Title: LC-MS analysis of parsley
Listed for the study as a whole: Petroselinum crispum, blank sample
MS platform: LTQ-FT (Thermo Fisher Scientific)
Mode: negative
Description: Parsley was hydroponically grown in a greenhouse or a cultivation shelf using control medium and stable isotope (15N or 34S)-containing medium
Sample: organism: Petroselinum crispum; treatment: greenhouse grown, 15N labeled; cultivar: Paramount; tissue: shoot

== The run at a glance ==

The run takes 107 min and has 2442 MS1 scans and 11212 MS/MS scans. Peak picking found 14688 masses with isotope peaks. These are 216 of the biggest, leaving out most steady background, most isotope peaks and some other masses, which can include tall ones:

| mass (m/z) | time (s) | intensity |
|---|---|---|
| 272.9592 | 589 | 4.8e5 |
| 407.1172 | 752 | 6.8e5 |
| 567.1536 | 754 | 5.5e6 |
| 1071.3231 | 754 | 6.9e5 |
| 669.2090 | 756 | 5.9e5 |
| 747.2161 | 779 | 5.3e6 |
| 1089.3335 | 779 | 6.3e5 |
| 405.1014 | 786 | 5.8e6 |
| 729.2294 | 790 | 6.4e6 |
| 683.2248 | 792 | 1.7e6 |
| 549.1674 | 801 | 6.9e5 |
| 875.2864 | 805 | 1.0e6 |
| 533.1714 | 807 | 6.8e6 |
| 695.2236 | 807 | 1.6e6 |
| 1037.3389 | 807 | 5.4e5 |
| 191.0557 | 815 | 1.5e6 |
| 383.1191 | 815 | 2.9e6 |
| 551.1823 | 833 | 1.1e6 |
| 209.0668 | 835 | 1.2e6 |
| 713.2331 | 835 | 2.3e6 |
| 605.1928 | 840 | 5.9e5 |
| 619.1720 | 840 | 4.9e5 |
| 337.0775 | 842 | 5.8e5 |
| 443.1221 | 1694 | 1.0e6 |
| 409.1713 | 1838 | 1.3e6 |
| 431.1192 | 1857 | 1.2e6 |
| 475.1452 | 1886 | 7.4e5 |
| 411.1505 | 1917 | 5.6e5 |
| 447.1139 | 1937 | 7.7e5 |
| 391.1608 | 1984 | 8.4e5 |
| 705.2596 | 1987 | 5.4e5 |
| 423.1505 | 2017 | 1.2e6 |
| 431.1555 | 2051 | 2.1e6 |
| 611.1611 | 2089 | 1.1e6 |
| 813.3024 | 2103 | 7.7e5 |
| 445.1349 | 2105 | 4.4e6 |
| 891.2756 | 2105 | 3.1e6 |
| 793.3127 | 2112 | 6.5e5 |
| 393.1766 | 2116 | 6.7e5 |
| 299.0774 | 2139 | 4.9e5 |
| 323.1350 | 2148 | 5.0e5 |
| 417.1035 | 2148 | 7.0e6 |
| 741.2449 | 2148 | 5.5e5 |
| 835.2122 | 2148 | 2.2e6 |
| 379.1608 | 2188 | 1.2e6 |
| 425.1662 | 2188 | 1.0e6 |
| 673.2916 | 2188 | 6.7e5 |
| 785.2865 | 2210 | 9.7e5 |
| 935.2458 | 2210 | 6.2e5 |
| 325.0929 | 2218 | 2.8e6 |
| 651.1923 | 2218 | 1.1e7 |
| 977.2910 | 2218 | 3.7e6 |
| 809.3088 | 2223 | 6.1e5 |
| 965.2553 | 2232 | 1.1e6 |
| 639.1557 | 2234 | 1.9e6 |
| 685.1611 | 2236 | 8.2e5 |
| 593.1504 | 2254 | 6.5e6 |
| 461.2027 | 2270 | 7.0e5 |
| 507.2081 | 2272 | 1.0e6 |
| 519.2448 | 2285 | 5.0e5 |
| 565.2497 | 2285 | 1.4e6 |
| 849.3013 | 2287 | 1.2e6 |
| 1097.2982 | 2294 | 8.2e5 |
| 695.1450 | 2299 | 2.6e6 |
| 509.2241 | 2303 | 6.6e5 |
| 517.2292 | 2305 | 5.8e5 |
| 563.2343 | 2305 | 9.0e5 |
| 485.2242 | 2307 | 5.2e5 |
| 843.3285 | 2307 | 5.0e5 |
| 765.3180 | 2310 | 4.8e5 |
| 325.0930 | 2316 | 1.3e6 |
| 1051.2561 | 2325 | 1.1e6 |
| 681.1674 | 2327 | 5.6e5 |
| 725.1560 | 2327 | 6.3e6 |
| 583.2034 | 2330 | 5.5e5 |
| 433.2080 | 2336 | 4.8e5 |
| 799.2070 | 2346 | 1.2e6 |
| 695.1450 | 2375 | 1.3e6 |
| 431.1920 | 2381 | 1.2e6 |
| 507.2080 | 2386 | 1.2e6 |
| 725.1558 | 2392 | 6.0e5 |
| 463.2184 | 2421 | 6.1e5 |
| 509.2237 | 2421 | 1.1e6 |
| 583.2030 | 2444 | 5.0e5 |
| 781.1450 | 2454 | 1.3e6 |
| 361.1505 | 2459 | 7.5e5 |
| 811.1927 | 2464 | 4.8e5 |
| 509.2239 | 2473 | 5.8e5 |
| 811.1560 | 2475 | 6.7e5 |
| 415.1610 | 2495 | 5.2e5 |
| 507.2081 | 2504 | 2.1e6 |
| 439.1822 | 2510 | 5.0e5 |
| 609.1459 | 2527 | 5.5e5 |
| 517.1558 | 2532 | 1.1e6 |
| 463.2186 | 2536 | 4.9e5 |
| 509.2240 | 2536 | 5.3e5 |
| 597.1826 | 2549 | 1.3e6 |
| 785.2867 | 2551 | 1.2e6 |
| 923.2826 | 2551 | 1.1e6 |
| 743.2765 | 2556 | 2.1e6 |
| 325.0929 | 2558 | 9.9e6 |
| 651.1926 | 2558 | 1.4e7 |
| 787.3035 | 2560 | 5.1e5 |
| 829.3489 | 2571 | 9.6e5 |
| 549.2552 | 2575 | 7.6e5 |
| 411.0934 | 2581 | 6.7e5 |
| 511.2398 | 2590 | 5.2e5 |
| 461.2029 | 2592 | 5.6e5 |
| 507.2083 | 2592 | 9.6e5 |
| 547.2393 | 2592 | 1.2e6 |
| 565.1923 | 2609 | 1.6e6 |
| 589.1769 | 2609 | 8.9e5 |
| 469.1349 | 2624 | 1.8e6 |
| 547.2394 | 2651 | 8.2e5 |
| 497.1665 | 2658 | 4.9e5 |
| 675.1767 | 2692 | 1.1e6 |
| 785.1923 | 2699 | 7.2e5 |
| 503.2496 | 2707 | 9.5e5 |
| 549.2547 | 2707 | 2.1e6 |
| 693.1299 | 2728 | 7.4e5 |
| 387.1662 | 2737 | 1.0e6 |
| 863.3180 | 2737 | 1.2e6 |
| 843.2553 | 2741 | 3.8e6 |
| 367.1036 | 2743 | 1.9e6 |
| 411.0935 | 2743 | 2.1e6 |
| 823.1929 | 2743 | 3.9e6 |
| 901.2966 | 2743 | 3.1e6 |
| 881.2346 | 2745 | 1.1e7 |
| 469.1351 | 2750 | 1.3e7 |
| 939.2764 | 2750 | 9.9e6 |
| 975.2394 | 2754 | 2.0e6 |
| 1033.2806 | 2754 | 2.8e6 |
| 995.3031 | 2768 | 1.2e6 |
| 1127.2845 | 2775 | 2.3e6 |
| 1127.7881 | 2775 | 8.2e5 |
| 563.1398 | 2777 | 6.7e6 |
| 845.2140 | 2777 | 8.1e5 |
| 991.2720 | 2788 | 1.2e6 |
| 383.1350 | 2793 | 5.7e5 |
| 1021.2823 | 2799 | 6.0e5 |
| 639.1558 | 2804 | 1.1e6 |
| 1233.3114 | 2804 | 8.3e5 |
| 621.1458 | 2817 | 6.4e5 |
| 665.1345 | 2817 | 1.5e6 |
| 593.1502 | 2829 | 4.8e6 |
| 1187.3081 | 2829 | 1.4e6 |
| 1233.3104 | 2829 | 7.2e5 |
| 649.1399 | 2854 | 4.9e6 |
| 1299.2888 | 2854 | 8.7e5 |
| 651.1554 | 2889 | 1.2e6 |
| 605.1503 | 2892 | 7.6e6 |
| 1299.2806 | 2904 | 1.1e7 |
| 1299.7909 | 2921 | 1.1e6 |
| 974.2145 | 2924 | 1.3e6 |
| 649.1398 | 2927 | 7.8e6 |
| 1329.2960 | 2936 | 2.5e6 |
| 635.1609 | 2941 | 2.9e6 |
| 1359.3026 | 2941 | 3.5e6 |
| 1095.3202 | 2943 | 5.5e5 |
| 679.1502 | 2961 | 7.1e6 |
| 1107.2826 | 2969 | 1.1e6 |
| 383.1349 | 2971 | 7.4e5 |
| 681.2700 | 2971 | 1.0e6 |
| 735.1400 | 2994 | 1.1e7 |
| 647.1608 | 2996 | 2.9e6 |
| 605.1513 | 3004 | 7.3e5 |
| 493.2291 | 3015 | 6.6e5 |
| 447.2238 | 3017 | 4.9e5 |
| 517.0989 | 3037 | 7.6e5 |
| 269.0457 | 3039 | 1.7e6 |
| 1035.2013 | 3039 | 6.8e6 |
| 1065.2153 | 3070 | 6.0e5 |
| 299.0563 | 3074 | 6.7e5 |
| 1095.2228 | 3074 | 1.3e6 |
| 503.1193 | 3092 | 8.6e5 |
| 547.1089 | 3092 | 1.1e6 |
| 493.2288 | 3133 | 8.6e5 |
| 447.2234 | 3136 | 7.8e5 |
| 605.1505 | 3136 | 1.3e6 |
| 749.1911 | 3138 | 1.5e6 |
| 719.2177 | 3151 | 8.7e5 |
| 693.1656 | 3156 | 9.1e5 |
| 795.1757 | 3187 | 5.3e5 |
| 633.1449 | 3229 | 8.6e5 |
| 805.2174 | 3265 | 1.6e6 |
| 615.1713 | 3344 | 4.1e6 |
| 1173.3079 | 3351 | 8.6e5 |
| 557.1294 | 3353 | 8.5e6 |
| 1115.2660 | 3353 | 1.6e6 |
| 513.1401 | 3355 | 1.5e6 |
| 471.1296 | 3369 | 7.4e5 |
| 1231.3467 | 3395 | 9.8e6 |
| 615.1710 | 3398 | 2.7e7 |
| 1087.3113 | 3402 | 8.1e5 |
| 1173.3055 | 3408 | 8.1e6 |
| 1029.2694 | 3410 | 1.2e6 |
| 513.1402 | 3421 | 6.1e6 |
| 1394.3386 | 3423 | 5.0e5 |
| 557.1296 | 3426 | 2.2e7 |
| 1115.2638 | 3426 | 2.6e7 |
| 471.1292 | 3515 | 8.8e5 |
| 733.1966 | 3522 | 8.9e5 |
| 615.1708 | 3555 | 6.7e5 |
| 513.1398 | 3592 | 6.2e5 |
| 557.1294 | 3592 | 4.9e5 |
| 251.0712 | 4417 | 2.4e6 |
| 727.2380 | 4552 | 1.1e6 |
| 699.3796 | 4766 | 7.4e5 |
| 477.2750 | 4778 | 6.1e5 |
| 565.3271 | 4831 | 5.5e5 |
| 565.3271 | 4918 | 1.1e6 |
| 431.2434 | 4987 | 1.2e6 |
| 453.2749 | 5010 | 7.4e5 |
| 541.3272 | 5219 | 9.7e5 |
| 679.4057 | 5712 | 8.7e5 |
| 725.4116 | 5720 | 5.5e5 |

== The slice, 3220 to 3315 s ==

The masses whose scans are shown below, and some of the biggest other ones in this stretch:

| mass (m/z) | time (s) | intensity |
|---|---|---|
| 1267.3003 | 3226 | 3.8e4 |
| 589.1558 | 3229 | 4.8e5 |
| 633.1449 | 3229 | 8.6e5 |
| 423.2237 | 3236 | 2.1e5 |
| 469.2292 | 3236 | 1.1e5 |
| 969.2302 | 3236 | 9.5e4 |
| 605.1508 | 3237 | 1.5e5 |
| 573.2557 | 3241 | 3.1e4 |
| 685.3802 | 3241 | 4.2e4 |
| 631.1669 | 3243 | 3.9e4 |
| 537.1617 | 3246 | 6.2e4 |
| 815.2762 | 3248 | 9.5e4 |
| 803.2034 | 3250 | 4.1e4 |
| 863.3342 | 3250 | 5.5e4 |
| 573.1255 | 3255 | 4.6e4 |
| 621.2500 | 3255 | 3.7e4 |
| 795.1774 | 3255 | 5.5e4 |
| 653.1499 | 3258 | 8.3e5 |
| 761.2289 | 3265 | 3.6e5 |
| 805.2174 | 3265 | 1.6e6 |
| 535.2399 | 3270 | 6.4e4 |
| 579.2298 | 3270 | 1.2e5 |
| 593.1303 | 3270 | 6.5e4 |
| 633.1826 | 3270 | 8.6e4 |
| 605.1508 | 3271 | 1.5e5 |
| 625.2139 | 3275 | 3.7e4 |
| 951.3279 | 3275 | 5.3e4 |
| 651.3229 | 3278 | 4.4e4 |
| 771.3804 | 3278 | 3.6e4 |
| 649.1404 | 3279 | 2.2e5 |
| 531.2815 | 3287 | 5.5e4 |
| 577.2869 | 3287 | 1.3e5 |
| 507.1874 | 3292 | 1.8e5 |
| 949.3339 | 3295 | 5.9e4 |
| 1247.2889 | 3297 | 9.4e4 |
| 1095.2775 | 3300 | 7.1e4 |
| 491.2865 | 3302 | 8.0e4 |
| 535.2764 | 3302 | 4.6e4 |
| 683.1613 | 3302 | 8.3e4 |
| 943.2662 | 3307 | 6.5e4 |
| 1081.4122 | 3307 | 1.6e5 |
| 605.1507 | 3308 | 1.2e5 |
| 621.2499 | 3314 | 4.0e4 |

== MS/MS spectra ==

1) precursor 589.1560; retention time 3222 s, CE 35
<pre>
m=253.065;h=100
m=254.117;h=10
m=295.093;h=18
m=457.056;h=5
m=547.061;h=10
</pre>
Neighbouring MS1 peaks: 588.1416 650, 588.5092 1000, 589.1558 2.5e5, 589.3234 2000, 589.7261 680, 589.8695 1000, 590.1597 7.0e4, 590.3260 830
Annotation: Tentative composition C28H29O14-. (p = 0.66).
Assigned peaks: 457.056 C25H13O9-

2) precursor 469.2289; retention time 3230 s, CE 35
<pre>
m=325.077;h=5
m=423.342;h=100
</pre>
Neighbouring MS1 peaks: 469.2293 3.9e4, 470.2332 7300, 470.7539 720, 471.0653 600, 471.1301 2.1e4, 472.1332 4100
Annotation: Tentative composition C20H37O12-. This scan alone may not settle the call. Much of the strong signal is not assigned to this ion.

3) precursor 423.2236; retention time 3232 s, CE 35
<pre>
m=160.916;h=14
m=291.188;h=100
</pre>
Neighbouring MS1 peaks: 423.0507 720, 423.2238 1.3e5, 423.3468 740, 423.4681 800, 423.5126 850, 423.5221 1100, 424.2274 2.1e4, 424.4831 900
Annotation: Tentative composition C19H35O10-. Much of the strong signal is not assigned to this ion.

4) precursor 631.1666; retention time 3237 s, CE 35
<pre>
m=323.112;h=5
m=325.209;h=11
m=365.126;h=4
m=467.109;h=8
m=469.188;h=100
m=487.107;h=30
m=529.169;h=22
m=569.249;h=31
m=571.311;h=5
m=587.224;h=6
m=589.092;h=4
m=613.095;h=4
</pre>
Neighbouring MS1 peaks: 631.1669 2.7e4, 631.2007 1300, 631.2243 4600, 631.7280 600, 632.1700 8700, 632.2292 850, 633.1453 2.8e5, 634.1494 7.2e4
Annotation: Tentative composition C30H31O15-. This scan alone may not settle the call. (p = 0.70).
Assigned peaks: 469.188 C26H29O8- | 365.126 C18H21O8- | 323.112 C16H19O7-

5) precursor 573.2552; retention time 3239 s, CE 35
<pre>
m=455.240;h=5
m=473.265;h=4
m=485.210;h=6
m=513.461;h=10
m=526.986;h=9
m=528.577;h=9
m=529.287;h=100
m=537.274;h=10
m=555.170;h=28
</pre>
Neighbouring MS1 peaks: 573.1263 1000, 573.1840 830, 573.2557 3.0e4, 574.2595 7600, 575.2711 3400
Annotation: Tentative composition C27H41O13-. Much of the strong signal is not assigned to this ion.

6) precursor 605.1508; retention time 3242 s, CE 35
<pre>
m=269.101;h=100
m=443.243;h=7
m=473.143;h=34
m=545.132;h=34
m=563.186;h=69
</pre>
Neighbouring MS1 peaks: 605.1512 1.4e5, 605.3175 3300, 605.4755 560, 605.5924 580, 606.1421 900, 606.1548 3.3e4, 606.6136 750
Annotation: Tentative composition C28H29O15-. This scan alone may not settle the call.

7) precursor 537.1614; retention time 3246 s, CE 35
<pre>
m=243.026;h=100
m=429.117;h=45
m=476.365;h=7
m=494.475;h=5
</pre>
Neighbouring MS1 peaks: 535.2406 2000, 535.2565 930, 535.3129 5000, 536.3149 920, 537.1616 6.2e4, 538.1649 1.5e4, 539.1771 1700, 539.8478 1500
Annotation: Tentative composition C25H29O13-.

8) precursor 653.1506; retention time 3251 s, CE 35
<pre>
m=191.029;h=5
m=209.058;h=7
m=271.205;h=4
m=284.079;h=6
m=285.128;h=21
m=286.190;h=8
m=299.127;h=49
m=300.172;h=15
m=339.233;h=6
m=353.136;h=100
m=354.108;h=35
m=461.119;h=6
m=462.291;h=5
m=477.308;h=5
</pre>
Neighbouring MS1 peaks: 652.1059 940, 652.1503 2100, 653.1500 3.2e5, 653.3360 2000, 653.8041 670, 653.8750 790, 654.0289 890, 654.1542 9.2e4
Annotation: Tentative composition C32H28F3N4O4S2-. This scan alone may not settle the call. (p = 0.73).
Candidates for C32H29F3N4O4S2 [M-H]-, with the chance of each: CCCCc1nn(-c2ccccc2C(F)(F)F)c(=O)n1Cc1ccc(-c2ccccc2S(=O)(=O)NC(=O)c2sccc2C)cc1, p=11% | CCCCc1nn(-c2ccccc2C(F)(F)F)c(=O)n1Cc1ccc(-c2ccccc2S(=O)(=O)NC(=O)c2ccc(C)s2)cc1, p=8% | other, p=81%

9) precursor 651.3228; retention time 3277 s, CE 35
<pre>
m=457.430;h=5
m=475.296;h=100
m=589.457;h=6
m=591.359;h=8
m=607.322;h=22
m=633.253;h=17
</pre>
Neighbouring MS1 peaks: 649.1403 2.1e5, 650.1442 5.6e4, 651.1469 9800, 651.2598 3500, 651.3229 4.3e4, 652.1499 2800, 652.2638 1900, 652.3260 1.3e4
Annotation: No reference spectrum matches. Formula candidates: C25H56N4O9PS2- 0.18.

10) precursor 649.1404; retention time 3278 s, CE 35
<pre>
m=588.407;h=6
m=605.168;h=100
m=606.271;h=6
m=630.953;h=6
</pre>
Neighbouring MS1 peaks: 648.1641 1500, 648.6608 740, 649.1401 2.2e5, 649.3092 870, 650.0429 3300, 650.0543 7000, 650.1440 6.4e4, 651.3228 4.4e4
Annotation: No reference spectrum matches. Formula candidates: C37H24F3N2O4S- 0.16.

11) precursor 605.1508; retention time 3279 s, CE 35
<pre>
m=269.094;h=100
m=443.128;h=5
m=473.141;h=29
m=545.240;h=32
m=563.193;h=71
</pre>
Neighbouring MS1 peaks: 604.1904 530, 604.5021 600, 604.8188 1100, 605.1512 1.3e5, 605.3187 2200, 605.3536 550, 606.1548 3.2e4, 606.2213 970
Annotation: Tentative composition C28H29O15-. This scan alone may not settle the call. Much of the strong signal is not assigned to this ion.

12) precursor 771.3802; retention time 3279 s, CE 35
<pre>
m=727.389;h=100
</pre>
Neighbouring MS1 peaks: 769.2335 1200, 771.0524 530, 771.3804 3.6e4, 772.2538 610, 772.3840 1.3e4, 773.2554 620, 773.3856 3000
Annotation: The ion is C38H59O16-. (p = 0.91).
Assigned peaks: 727.389 C37H59O14- (CO2 lost)

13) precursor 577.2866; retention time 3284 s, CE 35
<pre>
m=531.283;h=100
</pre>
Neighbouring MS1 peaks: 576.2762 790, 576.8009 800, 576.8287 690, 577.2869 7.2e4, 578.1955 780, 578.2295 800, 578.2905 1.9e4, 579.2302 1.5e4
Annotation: The ion is C27H45O13-. (p = 0.95).
Assigned peaks: 531.283 C26H43O11- (CH2O2 lost)

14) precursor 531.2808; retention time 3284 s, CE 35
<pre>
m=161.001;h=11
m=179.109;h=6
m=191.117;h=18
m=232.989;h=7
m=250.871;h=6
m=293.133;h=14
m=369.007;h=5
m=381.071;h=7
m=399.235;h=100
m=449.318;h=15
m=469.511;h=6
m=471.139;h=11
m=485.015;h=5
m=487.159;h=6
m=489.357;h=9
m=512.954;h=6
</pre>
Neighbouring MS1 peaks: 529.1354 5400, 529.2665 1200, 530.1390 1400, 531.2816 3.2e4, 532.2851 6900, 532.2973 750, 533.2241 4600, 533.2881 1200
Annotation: Comes out with scan 13, which has this ion among its fragments, so it may be a piece broken off in the ion source. From this scan alone: Tentative composition C26H43O11-.

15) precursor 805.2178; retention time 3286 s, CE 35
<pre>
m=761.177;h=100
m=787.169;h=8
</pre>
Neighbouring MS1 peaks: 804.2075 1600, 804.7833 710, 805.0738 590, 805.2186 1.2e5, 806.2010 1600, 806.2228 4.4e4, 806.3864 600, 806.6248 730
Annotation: Tentative composition C37H41O20-. This scan alone may not settle the call. Much of the strong signal is not assigned to this ion.

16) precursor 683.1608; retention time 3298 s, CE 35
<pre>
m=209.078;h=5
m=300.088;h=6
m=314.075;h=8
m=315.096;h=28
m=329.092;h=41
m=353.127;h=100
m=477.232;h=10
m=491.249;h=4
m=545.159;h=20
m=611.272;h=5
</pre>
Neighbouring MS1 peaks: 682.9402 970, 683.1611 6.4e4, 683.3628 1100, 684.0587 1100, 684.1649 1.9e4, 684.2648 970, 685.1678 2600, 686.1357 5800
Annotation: Tentative composition C33H31O16-. This scan alone may not settle the call.

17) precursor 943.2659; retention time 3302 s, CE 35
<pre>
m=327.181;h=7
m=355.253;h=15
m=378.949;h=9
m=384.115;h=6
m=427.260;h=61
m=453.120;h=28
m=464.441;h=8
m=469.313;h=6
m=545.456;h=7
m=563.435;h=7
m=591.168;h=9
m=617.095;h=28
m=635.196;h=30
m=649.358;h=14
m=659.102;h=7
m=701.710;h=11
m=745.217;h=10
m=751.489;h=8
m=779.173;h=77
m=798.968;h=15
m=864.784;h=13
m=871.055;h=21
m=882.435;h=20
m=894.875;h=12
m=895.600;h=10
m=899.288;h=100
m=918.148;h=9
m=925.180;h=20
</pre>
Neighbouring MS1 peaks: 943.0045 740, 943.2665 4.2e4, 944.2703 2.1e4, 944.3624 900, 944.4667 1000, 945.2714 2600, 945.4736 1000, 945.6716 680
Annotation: Tentative composition C48H47O20-. This scan alone may not settle the call.

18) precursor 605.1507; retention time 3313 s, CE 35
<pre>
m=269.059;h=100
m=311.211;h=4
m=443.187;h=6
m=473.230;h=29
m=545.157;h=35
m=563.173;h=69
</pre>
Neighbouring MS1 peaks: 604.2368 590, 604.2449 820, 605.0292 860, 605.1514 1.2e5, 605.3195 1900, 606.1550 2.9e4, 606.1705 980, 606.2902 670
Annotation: Tentative composition C28H29O15-. This scan alone may not settle the call. Much of the strong signal is not assigned to this ion.

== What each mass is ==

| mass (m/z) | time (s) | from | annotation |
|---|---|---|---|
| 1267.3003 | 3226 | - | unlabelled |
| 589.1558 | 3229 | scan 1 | tentatively C28H29O14- |
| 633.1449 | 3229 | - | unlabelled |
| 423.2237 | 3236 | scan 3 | tentatively C19H35O10- (the spectrum may be mixed) |
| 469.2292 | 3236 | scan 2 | tentatively C20H37O12- (the spectrum may be mixed) |
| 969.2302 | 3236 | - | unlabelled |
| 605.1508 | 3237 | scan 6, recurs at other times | tentatively C28H29O15- (perhaps background, or a peak's tail) |
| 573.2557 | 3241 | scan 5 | tentatively C27H41O13- (the spectrum may be mixed) |
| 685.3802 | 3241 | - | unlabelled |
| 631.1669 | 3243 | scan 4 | tentatively C30H31O15- |
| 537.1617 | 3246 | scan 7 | tentatively C25H29O13- |
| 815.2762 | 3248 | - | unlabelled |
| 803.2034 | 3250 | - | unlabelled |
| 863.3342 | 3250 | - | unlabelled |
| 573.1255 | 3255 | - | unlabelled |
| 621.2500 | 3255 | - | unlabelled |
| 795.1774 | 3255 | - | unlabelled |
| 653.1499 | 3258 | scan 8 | tentatively C32H28F3N4O4S2- |
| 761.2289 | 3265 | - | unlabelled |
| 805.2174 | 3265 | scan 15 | tentatively C37H41O20- (the spectrum may be mixed) |
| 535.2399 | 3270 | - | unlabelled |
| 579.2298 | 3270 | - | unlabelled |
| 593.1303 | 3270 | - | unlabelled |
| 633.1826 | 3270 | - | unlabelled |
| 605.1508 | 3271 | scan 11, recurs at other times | tentatively C28H29O15- (the spectrum may be mixed) (perhaps background, or a peak's tail) |
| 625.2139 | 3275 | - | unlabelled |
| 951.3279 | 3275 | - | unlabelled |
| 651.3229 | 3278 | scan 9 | unlabelled |
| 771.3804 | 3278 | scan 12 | C38H59O16- |
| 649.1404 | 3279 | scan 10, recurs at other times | unlabelled (perhaps background, or a peak's tail) |
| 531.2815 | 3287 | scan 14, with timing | C26H43O11-, probably an in-source fragment of the molecule that gives 577.2869 (C27H45O13-) |
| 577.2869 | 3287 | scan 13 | C27H45O13- |
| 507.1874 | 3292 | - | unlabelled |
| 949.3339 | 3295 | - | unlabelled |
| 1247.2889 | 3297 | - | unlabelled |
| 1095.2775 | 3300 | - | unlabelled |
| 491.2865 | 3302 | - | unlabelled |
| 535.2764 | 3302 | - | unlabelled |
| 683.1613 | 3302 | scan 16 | tentatively C33H31O16- |
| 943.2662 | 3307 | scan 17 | tentatively C48H47O20- |
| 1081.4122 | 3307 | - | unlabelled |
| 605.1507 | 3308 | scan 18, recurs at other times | tentatively C28H29O15- (the spectrum may be mixed) (perhaps background, or a peak's tail) |
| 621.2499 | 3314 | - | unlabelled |